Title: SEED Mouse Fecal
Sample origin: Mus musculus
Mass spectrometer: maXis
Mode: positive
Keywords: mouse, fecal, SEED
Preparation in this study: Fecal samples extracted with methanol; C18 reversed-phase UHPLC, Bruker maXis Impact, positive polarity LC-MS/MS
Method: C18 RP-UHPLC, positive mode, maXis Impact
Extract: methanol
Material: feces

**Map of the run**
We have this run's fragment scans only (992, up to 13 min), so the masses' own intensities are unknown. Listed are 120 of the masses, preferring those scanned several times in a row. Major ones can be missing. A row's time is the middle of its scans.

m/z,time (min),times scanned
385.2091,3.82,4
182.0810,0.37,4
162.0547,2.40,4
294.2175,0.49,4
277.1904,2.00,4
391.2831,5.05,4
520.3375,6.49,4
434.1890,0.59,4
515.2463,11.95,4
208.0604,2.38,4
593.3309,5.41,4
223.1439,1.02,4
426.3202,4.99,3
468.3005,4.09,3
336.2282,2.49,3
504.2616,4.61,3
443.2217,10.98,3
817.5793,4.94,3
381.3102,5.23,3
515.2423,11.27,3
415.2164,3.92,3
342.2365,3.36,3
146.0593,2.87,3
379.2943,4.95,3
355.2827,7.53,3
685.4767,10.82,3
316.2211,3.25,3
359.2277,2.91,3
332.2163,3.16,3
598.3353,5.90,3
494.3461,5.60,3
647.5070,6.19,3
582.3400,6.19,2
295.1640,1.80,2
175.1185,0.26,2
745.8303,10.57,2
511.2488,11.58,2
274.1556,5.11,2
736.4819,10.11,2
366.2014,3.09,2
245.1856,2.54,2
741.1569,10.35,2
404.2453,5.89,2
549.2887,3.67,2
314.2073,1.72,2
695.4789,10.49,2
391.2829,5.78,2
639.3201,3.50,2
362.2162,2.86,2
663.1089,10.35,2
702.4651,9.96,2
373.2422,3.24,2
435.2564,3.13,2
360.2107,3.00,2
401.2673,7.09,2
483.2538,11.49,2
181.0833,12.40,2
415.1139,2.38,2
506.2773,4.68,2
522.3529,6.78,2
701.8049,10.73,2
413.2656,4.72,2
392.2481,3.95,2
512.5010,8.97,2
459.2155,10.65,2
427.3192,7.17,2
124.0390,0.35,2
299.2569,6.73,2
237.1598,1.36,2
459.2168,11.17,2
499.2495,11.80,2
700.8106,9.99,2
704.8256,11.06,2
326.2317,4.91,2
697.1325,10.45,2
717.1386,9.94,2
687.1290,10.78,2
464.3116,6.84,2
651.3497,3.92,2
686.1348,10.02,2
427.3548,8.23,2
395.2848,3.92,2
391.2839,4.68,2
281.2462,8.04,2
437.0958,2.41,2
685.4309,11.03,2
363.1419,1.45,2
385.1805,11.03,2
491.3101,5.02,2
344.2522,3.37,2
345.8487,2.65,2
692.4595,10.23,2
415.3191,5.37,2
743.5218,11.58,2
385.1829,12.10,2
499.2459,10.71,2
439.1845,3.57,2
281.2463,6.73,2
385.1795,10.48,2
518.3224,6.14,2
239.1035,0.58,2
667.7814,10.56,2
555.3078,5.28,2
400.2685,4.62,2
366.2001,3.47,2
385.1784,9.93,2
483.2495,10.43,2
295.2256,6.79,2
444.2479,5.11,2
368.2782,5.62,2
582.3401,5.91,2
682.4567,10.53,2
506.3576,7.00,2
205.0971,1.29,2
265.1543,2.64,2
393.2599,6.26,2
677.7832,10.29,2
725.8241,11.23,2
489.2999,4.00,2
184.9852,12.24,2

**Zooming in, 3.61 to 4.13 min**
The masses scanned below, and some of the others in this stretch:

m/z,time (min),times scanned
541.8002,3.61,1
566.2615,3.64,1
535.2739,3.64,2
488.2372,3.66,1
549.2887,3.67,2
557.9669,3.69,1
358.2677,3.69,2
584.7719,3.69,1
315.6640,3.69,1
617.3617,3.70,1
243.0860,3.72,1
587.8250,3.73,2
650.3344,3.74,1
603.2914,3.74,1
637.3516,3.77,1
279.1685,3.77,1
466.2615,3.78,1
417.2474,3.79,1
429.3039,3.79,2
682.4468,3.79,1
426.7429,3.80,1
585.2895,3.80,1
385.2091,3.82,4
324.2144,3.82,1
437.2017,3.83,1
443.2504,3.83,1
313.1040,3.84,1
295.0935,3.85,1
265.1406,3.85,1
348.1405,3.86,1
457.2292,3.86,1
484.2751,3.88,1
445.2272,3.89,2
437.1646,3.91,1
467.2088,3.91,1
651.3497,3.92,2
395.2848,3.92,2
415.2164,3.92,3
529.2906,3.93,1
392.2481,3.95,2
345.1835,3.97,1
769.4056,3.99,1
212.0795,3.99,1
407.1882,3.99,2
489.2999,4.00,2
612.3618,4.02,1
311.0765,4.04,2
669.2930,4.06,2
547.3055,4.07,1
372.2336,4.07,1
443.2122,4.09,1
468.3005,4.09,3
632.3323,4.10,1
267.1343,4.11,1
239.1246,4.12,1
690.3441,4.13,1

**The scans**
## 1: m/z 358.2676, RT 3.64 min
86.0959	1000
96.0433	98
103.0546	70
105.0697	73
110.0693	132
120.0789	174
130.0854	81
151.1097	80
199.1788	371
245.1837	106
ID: Likely formula C18H35N3O4 ([M+H]+, ion C18H36N3O4+). This scan alone may not settle the call. Confidence 0.92.
Possible structures for C18H35N3O4 [M+H]+ (probability):
  0.12 Leu-leu-leu, CC(C)CC(N)C(=O)NC(CC(C)C)C(=O)NC(CC(C)C)C(=O)O
  0.03 Leu-Leu-Ile, CCC(C)C(NC(=O)C(CC(C)C)NC(=O)C(N)CC(C)C)C(=O)O
  0.03 Ile-Ile-Ile, CCC(C)C(N)C(=O)NC(C(=O)NC(C(=O)O)C(C)CC)C(C)CC
  0.82 not listed
Fragment ions:
  245.1837: C12H25N2O3+
  199.1788: C11H23N2O+
  130.0854: C6H12NO2+
  105.0697: C8H9+
  103.0546: C8H7+
  96.0433: C5H6NO+
  86.0959: C5H12N+

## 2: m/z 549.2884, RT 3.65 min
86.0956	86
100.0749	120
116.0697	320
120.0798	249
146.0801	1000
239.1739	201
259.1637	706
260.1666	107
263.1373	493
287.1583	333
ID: Ion formula probably C27H41N4O8+. Confidence 0.63.
Fragment ions:
  287.1583: C13H23N2O5+
  263.1373: C14H19N2O3+
  259.1637: C12H23N2O4+
  239.1739: C13H23N2O2+
  146.0801: C6H12NO3+
  120.0798: C8H10N+
  116.0697: C5H10NO2+
  100.0749: C5H10NO+
  86.0956: C5H12N+

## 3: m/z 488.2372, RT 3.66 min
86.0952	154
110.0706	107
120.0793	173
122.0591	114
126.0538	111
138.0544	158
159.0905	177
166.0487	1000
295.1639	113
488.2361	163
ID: Fragments with one fitting formula: 159.0905 C10H11N2+, 138.0544 C7H8NO2+, 110.0706 C5H8N3+, 86.0952 C5H12N+. Commonly read as 159.0905 (tryptophan immonium), 86.0952 (leucine or isoleucine immonium), though other structures fit.

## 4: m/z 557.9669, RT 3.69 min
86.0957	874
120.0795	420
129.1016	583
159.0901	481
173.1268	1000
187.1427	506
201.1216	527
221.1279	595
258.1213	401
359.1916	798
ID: Fragments with one fitting formula: 159.0901 C10H11N2+, 129.1016 C6H13N2O+, 120.0795 C8H10N+, 86.0957 C5H12N+. Commonly read as 159.0901 (tryptophan immonium), 120.0795 (phenylalanine immonium), though other structures fit.

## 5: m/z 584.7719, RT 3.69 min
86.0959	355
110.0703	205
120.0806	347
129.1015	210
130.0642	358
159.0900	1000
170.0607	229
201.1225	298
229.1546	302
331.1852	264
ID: Fragments with one fitting formula: 130.0642 C9H8N+, 129.1015 C6H13N2O+, 120.0806 C8H10N+, 110.0703 C5H8N3+, 86.0959 C5H12N+. Commonly read as 130.0642 (indole methylene), 120.0806 (phenylalanine immonium), 110.0703 (histidine immonium), though other structures fit.

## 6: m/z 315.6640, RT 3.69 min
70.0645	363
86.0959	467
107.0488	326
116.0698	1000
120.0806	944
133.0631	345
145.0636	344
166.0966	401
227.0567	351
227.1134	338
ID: Fragments with one fitting formula: 107.0488 C7H7O+, 86.0959 C5H12N+, 70.0645 C4H8N+. Commonly read as 86.0959 (leucine or isoleucine immonium), 70.0645 (proline immonium), though other structures fit.

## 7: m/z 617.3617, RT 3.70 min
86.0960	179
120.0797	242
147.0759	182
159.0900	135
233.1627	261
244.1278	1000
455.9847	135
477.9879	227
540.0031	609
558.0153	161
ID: Likely formula C31H48N6O7 ([M+H]+, ion C31H49N6O7+). Confidence 0.86. Likely class: Polypeptides.
Fragment ions:
  244.1278: C10H18N3O4+
  233.1627: C14H21N2O+
  159.0900: C10H11N2+
  147.0759: C5H11N2O3+
  120.0797: C8H10N+
  86.0960: C5H12N+

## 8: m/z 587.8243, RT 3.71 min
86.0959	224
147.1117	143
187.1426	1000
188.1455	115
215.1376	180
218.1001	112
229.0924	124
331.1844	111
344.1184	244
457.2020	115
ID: Fragments with one fitting formula: 147.1117 C6H15N2O2+, 86.0959 C5H12N+.

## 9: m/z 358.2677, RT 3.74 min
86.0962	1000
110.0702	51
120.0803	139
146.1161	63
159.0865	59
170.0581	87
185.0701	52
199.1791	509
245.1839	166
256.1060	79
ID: Likely formula C18H35N3O4 ([M+H]+, ion C18H36N3O4+). This scan alone may not settle the call. Confidence 0.85.
Possible structures for C18H35N3O4 [M+H]+ (probability):
  0.10 Leu-leu-leu, CC(C)CC(N)C(=O)NC(CC(C)C)C(=O)NC(CC(C)C)C(=O)O
  0.03 Leu-Leu-Ile, CCC(C)C(NC(=O)C(CC(C)C)NC(=O)C(N)CC(C)C)C(=O)O
  0.03 Ile-Ile-Ile, CCC(C)C(N)C(=O)NC(C(=O)NC(C(=O)O)C(C)CC)C(C)CC
  0.84 not listed
Fragment ions:
  245.1839: C12H25N2O3+
  199.1791: C11H23N2O+
  146.1161: C7H16NO2+
  120.0803: C8H10N+
  110.0702: C5H8N3+
  86.0962: C5H12N+

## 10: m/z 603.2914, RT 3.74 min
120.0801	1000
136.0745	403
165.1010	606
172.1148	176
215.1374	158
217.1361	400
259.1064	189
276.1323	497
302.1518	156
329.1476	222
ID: Fragments with one fitting formula: 120.0801 C8H10N+. Commonly read as 120.0801 (phenylalanine immonium), though other structures fit.

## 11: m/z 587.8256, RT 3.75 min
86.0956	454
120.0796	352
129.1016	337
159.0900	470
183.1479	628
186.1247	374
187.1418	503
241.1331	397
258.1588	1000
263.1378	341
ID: Fragments with one fitting formula: 159.0900 C10H11N2+, 129.1016 C6H13N2O+, 120.0796 C8H10N+, 86.0956 C5H12N+. Commonly read as 159.0900 (tryptophan immonium), 120.0796 (phenylalanine immonium), 86.0956 (leucine or isoleucine immonium), though other structures fit.

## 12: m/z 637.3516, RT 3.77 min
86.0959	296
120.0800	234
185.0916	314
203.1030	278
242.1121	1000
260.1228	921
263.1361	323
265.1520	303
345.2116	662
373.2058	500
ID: Fragments with one fitting formula: 120.0800 C8H10N+, 86.0959 C5H12N+. Commonly read as 120.0800 (phenylalanine immonium), 86.0959 (leucine or isoleucine immonium), though other structures fit.

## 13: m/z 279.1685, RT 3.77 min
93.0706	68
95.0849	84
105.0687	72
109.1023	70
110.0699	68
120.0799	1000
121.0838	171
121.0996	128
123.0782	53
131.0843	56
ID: [M+H]+ of C15H22N2O3; a weak lead is Phenylalanylisoleucine, CCC(C)C(NC(=O)C(N)Cc1ccccc1)C(=O)O or something close to it. Confidence 0.59. Likely class: Carboxylic acids and derivatives.
Fragment ions:
  131.0843: C10H11+
  121.0996: C9H13+
  120.0799: C8H10N+
  105.0687: C8H9+
  95.0849: C7H11+

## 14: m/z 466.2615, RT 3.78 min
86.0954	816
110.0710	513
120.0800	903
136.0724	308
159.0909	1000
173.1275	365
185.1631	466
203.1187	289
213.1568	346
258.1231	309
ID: Fragments with one fitting formula: 159.0909 C10H11N2+, 120.0800 C8H10N+, 86.0954 C5H12N+. Commonly read as 159.0909 (tryptophan immonium), 120.0800 (phenylalanine immonium), 86.0954 (leucine or isoleucine immonium), though other structures fit.

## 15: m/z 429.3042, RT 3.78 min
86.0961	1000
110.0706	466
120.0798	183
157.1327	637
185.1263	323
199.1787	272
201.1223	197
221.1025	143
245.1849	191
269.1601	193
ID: Likely formula C21H40N4O5 ([M+H]+, ion C21H41N4O5+). This scan alone may not settle the call. Confidence 0.83.
Fragment ions:
  269.1601: C12H21N4O3+
  245.1849: C12H25N2O3+
  221.1025: C10H13N4O2+
  201.1223: C9H17N2O3+
  199.1787: C11H23N2O+
  157.1327: C8H17N2O+
  120.0798: C8H10N+
  110.0706: C5H8N3+
  86.0961: C5H12N+

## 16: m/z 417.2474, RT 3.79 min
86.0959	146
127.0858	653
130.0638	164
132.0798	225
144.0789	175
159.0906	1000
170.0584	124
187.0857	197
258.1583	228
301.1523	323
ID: Likely formula C22H32N4O4 ([M+H]+, ion C22H33N4O4+). Confidence 0.99. Likely class: Polypeptides.
Possible structures for C22H32N4O4 [M+H]+ (probability):
  0.08 CC(C)CC(NC(=O)C(Cc1c[nH]c2ccccc12)NC(=O)C(N)C(C)C)C(=O)O
  0.05 CCC(C)C(NC(=O)C(Cc1c[nH]c2ccccc12)NC(=O)C(N)C(C)C)C(=O)O
  0.87 not listed
Fragment ions:
  301.1523: C17H21N2O3+
  258.1583: C15H20N3O+
  187.0857: C11H11N2O+
  170.0584: C11H8NO+
  159.0906: C10H11N2+
  132.0798: C9H10N+
  130.0638: C9H8N+
  127.0858: C6H11N2O+
  86.0959: C5H12N+

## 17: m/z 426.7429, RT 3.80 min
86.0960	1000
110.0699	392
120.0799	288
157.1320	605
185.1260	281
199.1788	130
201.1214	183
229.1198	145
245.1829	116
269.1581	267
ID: Fragments with one fitting formula: 120.0799 C8H10N+, 110.0699 C5H8N3+, 86.0960 C5H12N+. Commonly read as 120.0799 (phenylalanine immonium), 110.0699 (histidine immonium), 86.0960 (leucine or isoleucine immonium), though other structures fit.

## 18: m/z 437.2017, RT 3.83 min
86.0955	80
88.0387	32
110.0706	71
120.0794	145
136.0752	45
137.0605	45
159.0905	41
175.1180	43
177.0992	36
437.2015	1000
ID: Ion formula probably C20H29N4O7+. The call may need more than this one scan. Confidence 0.68.
Possible structures for C20H28N4O7 [M+H]+ (probability):
  0.06 CC(NC(=O)C(N)Cc1ccc(O)cc1)C(=O)N1CCCC1C(=O)NC(CO)C(=O)O (in silico)
  0.04 CC(N)C(=O)NC(Cc1ccc(O)cc1)C(=O)N1CCCC1C(=O)NC(CO)C(=O)O (in silico)
  0.90 not listed
Fragment ions:
  437.2015: precursor
  175.1180: C6H15N4O2+
  159.0905: C10H11N2+
  136.0752: C8H10NO+
  120.0794: C8H10N+
  110.0706: C5H8N3+
  88.0387: C3H6NO2+
  86.0955: C5H12N+

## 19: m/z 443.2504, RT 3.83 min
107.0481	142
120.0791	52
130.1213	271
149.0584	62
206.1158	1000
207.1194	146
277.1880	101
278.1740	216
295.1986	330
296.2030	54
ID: Likely formula C25H34N2O5 ([M+H]+, ion C25H35N2O5+). Confidence 0.80.
Possible structures for C25H34N2O5 [M+H]+ (probability):
  0.18 O=C(CCc1ccc(O)cc1)NCCCN(CCCCO)C(=O)CCc1ccc(O)cc1 (in silico)
  0.82 not listed
Fragment ions:
  295.1986: C16H27N2O3+
  278.1740: C16H24NO3+
  206.1158: C12H16NO2+
  149.0584: C9H9O2+
  130.1213: C7H16NO+
  107.0481: C7H7O+

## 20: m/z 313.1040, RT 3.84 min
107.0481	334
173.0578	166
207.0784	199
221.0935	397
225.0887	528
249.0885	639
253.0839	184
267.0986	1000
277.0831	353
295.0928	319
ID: Likely formula C18H16O5 ([M+H]+, ion C18H17O5+).

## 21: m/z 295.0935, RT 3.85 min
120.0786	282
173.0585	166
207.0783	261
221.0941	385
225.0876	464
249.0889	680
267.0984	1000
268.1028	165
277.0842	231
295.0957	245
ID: Elutes with scan 20, and the two masses fit one molecule, C18H16O5, as [M+H]+ there and [M+H-H2O]+ here. The ion is then C18H15O4+.

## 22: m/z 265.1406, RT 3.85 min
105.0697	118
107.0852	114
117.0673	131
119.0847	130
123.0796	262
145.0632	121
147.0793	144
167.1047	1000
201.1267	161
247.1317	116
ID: Likely formula C15H20O4 ([M+H]+, ion C15H21O4+). Confidence 0.72.
Fragment ions:
  247.1317: C15H19O3+ (H2O lost)
  201.1267: C14H17O+ (CH2O2 + H2O lost)
  147.0793: C10H11O+
  145.0632: C10H9O+
  123.0796: C8H11O+
  119.0847: C9H11+
  107.0852: C8H11+
  105.0697: C8H9+

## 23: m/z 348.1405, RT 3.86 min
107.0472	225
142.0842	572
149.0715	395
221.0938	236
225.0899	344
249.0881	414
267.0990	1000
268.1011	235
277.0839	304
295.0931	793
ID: No confident match or formula.

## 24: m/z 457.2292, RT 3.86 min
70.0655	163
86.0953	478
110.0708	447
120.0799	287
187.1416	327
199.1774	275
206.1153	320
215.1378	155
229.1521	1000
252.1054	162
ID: Fragments with one fitting formula: 120.0799 C8H10N+, 110.0708 C5H8N3+, 86.0953 C5H12N+, 70.0655 C4H8N+. Commonly read as 120.0799 (phenylalanine immonium), 110.0708 (histidine immonium), 86.0953 (leucine or isoleucine immonium), though other structures fit.

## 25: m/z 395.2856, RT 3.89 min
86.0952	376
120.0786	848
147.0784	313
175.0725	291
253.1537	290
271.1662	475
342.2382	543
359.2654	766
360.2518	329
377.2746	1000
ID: Neutral losses: H2O to 377.2746, 2 H2O to 359.2654. Fragments with one fitting formula: 86.0952 C5H12N+. Commonly read as 86.0952 (leucine or isoleucine immonium), though other structures fit.

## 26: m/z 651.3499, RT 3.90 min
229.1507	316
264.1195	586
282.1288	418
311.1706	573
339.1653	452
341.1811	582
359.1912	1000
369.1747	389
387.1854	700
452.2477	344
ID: No confident match or formula.

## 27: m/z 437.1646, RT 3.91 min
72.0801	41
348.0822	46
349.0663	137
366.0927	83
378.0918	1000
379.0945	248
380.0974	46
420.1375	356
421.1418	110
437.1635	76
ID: Formula candidates: C19H25N4O8+ 0.78; C22H26N2NaO6+ 0.11. If C19H25N4O8+: fragments: 420.1375 C19H22N3O8+, 378.0918 C16H16N3O8+, 366.0927 C15H16N3O8+, 349.0663 C15H13N2O8+, 72.0801 C4H10N+. Neutral losses: NH3 to 420.1375, C3H9N to 378.0918.

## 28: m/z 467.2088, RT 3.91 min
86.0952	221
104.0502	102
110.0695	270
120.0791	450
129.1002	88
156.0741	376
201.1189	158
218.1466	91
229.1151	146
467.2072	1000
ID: Fragments with one fitting formula: 86.0952 C5H12N+. Commonly read as 86.0952 (leucine or isoleucine immonium), though other structures fit.

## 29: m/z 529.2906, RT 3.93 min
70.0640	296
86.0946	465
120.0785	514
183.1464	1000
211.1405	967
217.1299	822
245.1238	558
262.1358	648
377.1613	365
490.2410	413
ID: Fragments with one fitting formula: 70.0640 C4H8N+. Commonly read as 70.0640 (proline immonium), though other structures fit.

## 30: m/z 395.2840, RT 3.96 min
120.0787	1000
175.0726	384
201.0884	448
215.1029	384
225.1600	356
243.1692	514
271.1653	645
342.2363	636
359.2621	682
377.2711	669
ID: Neutral losses: 2 H2O to 359.2621.

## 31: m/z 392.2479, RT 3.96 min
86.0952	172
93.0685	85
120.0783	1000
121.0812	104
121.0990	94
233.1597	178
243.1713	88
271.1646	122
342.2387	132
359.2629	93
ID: Fragments with one fitting formula: 86.0952 C5H12N+. Commonly read as 86.0952 (leucine or isoleucine immonium), though other structures fit.

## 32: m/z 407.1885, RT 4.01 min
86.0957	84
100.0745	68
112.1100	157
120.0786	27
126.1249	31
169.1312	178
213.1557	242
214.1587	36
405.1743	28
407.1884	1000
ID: Fragments with one fitting formula: 86.0957 C5H12N+. Commonly read as 86.0957 (leucine or isoleucine immonium), though other structures fit.

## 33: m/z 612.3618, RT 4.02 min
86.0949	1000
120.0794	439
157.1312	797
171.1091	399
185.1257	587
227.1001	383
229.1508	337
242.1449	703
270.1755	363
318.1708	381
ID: Fragments with one fitting formula: 120.0794 C8H10N+. Commonly read as 120.0794 (phenylalanine immonium), though other structures fit.

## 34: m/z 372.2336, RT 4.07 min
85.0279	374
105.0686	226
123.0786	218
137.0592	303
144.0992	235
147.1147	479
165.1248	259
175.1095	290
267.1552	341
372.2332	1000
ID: Fragments with one fitting formula: 105.0686 C8H9+, 85.0279 C4H5O2+.

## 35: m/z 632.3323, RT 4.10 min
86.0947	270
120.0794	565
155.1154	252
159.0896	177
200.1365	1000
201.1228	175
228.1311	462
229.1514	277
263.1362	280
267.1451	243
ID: Fragments with one fitting formula: 120.0794 C8H10N+. Commonly read as 120.0794 (phenylalanine immonium), though other structures fit.

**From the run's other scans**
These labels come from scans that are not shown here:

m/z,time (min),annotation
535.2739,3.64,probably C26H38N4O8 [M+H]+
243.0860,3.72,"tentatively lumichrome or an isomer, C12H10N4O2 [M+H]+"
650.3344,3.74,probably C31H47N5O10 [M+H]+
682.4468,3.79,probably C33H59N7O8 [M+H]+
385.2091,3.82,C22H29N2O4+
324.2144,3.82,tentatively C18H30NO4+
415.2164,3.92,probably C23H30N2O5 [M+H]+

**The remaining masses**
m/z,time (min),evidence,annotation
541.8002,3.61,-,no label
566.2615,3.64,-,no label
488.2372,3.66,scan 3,no label
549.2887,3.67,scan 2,tentatively C27H41N4O8+
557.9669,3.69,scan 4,no label
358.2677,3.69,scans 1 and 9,probably C18H35N3O4 [M+H]+
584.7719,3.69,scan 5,no label
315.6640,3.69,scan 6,no label
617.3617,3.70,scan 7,probably C31H48N6O7 [M+H]+
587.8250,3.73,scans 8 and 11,no label
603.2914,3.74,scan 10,no label
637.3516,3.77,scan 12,no label
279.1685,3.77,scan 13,"tentatively Phenylalanylisoleucine or an isomer, C15H22N2O3 [M+H]+"
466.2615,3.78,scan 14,no label
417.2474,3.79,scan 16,probably C22H32N4O4 [M+H]+
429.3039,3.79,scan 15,probably C21H40N4O5 [M+H]+
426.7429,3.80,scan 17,no label
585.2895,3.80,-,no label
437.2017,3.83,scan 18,tentatively C20H29N4O7+
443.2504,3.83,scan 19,probably C25H34N2O5 [M+H]+
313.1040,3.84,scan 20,probably C18H16O5 [M+H]+
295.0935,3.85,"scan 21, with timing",probably [M+H-H2O]+ of the molecule that gives 313.1040 (C18H16O5)
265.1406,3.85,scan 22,probably C15H20O4 [M+H]+
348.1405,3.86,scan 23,no label
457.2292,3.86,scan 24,no label
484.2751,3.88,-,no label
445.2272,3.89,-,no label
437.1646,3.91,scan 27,no label
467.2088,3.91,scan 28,no label
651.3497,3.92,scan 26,no label
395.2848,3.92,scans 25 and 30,no label
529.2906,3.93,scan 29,no label
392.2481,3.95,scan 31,no label
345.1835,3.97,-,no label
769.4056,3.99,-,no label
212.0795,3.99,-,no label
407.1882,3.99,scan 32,no label
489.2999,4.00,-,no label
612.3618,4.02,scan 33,no label
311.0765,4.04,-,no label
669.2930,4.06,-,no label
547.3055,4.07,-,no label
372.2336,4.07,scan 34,no label
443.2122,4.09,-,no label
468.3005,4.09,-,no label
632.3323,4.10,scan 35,no label
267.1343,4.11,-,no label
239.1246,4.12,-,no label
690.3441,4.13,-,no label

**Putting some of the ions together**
- At 3.84 min, 2 masses probably come from one molecule, C18H16O5: 313.1040 [M+H]+ and 295.0935 [M+H-H2O]+.